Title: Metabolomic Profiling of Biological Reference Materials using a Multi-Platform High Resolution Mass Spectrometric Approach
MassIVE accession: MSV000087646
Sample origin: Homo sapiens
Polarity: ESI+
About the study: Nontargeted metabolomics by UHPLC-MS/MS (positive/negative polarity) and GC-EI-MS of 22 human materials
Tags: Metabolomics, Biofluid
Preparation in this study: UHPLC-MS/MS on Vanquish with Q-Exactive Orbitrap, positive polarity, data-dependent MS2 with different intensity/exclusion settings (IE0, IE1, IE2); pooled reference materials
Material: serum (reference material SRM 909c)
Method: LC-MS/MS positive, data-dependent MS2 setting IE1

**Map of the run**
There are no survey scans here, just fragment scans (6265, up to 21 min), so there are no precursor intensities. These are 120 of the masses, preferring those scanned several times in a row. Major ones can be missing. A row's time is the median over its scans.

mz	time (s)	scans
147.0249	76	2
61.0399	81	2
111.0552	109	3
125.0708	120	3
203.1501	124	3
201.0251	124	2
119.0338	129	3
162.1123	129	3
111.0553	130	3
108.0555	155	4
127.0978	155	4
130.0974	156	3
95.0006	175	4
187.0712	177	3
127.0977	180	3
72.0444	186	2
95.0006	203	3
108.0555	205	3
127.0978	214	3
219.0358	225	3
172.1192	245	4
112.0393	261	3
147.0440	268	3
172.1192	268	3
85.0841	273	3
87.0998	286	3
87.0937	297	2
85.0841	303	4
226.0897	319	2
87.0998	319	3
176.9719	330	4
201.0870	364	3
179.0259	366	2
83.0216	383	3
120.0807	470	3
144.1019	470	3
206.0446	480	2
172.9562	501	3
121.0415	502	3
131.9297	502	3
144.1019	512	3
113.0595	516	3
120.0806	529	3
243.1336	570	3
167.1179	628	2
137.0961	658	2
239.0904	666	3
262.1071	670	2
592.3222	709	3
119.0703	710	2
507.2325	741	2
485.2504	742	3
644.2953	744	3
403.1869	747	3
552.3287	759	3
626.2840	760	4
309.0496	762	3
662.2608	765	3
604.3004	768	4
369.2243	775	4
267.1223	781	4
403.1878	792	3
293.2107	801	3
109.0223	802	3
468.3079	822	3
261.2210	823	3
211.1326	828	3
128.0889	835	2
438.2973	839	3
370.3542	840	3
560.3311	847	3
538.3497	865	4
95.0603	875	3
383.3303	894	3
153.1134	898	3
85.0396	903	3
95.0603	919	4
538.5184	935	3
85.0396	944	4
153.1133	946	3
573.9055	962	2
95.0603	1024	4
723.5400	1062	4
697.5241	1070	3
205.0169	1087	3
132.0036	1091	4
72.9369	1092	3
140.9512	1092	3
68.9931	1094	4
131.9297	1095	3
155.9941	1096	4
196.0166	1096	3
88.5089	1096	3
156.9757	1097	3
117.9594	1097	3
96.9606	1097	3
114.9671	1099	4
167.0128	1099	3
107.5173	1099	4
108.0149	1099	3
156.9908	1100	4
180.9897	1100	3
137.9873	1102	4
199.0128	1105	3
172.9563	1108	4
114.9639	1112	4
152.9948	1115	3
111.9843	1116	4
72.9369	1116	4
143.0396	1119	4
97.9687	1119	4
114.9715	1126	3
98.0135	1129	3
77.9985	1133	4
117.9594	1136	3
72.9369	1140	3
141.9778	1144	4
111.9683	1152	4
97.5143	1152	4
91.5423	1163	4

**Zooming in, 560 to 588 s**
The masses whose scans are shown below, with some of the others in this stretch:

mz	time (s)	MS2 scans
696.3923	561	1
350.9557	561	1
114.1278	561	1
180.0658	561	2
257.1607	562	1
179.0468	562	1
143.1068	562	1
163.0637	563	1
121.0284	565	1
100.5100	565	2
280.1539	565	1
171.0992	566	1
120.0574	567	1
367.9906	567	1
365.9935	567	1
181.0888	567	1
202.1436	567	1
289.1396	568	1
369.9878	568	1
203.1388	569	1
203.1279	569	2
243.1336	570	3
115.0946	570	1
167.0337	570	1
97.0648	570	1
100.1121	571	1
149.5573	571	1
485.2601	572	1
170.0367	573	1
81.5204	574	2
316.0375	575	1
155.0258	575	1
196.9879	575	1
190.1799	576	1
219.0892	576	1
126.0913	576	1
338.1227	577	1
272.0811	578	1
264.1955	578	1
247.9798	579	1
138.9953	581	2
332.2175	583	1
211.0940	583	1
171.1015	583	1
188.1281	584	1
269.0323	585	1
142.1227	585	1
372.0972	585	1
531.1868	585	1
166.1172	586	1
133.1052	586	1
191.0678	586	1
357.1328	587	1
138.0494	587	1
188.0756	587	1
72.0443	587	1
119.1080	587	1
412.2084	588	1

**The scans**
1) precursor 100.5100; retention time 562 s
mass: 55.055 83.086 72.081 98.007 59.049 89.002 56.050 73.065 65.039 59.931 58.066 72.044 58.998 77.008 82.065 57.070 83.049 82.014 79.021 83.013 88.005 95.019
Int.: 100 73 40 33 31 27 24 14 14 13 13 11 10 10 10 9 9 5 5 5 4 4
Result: No annotation.

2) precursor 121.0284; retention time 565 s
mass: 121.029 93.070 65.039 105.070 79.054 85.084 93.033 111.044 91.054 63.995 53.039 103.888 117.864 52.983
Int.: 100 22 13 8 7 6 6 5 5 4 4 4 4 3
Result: The ion is C7H5O2+.

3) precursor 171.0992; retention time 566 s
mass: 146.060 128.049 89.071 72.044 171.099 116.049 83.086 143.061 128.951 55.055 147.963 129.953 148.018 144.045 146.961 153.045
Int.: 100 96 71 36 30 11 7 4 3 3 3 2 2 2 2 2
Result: Unknown.

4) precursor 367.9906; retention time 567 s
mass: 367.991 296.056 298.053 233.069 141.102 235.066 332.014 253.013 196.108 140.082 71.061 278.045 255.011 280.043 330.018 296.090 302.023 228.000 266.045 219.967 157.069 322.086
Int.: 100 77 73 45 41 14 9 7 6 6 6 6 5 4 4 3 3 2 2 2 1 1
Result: Neutral losses: HCl to 332.014. Small ions: 141.102 C7H13N2O+, 140.082 C6H10N3O+, 71.061 C3H7N2+.

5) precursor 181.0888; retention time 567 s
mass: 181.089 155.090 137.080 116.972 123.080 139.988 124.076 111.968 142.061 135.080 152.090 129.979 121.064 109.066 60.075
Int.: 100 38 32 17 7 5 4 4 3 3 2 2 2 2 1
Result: No annotation.

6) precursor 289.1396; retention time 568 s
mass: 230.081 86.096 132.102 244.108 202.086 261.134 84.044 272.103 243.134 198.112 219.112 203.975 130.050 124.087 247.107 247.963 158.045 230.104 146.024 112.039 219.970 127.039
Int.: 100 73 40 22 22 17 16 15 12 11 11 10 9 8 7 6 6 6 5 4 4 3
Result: Likely formula C12H20N2O6 ([M+H]+, ion C12H21N2O6+).

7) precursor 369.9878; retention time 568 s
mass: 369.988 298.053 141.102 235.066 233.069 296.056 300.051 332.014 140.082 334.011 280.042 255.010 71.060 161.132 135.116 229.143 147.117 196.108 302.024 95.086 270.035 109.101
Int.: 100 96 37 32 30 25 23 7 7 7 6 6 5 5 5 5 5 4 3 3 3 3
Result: Small ions: 161.132 C12H17+, 141.102 C7H13N2O+, 140.082 C6H10N3O+, 135.116 C10H15+, 71.060 C3H7N2+.

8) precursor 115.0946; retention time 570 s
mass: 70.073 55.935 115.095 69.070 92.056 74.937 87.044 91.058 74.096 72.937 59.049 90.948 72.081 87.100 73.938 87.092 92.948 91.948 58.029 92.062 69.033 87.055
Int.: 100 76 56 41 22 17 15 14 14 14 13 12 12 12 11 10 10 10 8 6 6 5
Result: The ion is C6H12NO+. The selected precursor is its M+1 isotope peak.

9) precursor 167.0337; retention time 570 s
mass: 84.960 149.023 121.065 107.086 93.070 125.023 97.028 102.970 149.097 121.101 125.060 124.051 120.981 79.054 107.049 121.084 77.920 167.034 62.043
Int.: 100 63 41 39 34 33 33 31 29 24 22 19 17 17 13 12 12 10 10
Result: Likely formula C8H6O4 ([M+H]+, ion C8H7O4+).

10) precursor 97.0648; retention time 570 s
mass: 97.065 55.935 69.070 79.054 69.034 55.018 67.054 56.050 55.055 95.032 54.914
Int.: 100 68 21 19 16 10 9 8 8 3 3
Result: Likely formula C6H8O ([M+H]+, ion C6H9O+).
Structure candidates for C6H8O [M+H]+, most likely first:
  0.35 2-cyclohexen-1-one, O=C1C=CCCC1
  0.65 something else
Peak assignments:
  55.018: C3H3O+ loss of C3H6
  55.055: C4H7+ loss of C2H2O
  67.054: C5H7+ loss of CH2O
  69.034: C4H5O+ loss of C2H4
  69.070: C5H9+ loss of CO
  79.054: C6H7+ loss of H2O
  97.065: C6H9O+ (precursor)

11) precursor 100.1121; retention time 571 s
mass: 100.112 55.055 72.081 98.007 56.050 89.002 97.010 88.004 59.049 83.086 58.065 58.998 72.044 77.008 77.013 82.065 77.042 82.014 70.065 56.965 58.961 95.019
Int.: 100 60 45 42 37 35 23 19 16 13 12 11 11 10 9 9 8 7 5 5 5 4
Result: Tentatively Cyclohexylamine, NC1CCCCC1 (C6H13N, [M+H]+).

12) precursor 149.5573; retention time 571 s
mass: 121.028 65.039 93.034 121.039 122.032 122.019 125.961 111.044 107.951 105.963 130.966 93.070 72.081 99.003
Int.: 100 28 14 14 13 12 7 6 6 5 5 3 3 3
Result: Not annotated.

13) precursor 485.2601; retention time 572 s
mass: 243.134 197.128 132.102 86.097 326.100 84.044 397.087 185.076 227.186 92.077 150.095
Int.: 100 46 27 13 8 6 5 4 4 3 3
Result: Best ion formula, uncertain: C22H37N4O8+. Class: Carboxylic acids and derivatives.
Peak assignments:
  84.044: C4H6NO+
  86.097: C5H12N+
  132.102: C6H14NO2+
  197.128: C10H17N2O2+
  243.134: C11H19N2O4+

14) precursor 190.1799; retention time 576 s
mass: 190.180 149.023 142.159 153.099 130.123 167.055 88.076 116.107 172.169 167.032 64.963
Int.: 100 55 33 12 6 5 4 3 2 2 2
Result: Likely formula C10H23NO2 ([M+H]+, ion C10H24NO2+).

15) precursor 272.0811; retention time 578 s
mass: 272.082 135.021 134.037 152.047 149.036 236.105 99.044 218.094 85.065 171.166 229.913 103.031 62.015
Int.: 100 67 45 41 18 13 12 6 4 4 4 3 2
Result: Neutral losses: HCl to 236.105. Small ions: 99.044 C5H7O2+, 85.065 C5H9O+.

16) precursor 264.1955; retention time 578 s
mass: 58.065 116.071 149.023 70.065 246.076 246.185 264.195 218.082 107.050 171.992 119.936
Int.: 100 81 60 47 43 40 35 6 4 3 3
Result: Tentatively Tramadol, COc1cccc(C2(O)CCCCC2CN(C)C)c1 (C16H25NO2, [M+H]+).
Structure candidates for C16H25NO2 [M+H]+, most likely first:
  0.55 Tramadol, COc1cccc(C2(O)CCCCC2CN(C)C)c1
  0.07 Desvenlafaxine, CN(C)CC(c1ccc(O)cc1)C1(O)CCCCC1
  0.38 something else
Peak assignments:
  58.065: C3H8N+
  70.065: C4H8N+
  116.071: C5H10NO2+
  246.185: C16H24NO+ loss of H2O
  264.195: C16H26NO2+ (precursor)

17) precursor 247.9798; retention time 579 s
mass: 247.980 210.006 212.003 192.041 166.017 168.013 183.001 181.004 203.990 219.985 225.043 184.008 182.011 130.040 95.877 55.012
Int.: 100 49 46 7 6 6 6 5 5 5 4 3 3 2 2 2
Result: Neutral losses: HCl to 212.003, HPO3 to 168.013.

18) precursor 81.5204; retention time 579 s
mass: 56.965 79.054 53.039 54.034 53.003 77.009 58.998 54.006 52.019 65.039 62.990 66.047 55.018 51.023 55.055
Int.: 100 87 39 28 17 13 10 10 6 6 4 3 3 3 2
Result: Unassigned.

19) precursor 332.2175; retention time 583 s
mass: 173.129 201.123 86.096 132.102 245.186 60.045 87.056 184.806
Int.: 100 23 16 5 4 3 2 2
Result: Likely formula C15H29N3O5 ([M+H]+, ion C15H30N3O5+).
Structure candidates for C15H29N3O5 [M+H]+, most likely first:
  0.16 Ser-Ile-Ile, CCC(C)C(NC(=O)C(NC(=O)C(N)CO)C(C)CC)C(=O)O
  0.10 Ser-Ile-Leu, CCC(C)C(NC(=O)C(N)CO)C(=O)NC(CC(C)C)C(=O)O
  0.04 Ser-Leu-Leu, CC(C)CC(NC(=O)C(CC(C)C)NC(=O)C(N)CO)C(=O)O
  0.04 Ser-Leu-Ile, CCC(C)C(NC(=O)C(CC(C)C)NC(=O)C(N)CO)C(=O)O
  0.66 something else
Peak assignments:
  86.096: C5H12N+
  132.102: C6H14NO2+
  173.129: C8H17N2O2+
  201.123: C9H17N2O3+

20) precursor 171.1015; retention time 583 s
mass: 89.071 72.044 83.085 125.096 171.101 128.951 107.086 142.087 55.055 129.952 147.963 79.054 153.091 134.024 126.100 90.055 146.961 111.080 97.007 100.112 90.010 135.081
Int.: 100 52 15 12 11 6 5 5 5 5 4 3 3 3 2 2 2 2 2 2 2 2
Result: The ion is C9H15O3+.

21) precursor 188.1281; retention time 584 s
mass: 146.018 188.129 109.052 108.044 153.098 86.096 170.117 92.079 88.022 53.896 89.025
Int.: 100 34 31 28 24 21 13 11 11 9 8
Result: Best ion formula, uncertain: C9H18NO3+.

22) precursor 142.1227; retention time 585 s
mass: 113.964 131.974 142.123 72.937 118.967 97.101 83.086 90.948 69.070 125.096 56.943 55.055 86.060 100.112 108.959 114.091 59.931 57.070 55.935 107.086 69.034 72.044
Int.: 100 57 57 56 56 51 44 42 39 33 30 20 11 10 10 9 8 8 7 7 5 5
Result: Best ion formula, uncertain: C8H16NO+. Much of the strong signal is not assigned to this ion.

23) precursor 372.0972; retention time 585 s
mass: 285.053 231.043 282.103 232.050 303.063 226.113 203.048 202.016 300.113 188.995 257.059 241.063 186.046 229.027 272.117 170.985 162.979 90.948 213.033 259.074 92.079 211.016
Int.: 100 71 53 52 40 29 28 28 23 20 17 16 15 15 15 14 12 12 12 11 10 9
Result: Probably not a sample metabolite as such: iron adduct ion, FeC14H24N2O6+.

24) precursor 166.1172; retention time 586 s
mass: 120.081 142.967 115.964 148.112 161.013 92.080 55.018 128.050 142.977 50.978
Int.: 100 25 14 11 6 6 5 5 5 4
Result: No confident match or formula.

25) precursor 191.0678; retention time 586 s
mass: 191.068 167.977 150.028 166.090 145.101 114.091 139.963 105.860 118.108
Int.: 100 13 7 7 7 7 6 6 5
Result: Best ion formula, uncertain: C9H12NaO3+. Another ion of the same compound would help confirm this.

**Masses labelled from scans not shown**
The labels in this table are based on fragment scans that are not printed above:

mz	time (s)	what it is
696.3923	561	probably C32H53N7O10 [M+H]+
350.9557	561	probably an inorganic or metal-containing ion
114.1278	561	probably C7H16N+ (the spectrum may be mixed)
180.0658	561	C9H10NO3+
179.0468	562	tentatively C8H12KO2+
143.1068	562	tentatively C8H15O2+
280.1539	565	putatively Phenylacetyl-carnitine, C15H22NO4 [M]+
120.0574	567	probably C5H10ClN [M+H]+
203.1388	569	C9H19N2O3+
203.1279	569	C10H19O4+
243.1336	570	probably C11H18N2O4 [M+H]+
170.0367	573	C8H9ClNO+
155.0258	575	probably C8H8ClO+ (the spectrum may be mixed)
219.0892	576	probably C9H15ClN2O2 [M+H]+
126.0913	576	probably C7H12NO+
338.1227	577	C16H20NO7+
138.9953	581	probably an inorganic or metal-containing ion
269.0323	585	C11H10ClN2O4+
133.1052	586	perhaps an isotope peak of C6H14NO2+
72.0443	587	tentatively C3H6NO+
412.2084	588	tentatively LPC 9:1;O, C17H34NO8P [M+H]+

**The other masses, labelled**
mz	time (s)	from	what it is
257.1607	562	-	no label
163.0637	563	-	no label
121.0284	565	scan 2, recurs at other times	probably C7H5O2+ (perhaps background, or a peak's tail)
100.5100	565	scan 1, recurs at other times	no label (perhaps background, or a peak's tail)
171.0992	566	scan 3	no label
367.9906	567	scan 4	no label
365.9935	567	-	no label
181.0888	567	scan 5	no label
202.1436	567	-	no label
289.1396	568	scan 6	probably C12H20N2O6 [M+H]+
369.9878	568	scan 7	no label
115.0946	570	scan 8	perhaps an isotope peak of C6H12NO+
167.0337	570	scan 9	probably C8H6O4 [M+H]+
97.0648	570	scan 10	probably C6H8O [M+H]+
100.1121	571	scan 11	tentatively Cyclohexylamine, C6H13N [M+H]+, usually a lab contaminant
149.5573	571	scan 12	no label
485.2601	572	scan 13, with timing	probably [2M+H]+ of the molecule that gives 243.1336 (C11H18N2O4)
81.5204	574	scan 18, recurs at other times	no label (perhaps background, or a peak's tail)
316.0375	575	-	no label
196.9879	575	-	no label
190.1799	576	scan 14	probably C10H23NO2 [M+H]+
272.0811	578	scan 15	no label
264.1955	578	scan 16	tentatively Tramadol, C16H25NO2 [M+H]+
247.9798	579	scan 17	no label
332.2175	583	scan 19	probably C15H29N3O5 [M+H]+
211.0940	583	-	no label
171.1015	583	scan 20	probably C9H15O3+
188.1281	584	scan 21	tentatively C9H18NO3+
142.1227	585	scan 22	tentatively C8H16NO+ (the spectrum may be mixed)
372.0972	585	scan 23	probably an iron adduct ion
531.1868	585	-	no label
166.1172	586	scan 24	no label
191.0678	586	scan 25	tentatively C9H12NaO3+
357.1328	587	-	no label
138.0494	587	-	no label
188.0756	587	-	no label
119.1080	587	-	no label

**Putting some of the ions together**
- At 570 s, 2 masses probably come from one molecule, C11H18N2O4: 243.1336 [M+H]+ and 485.2601 [2M+H]+.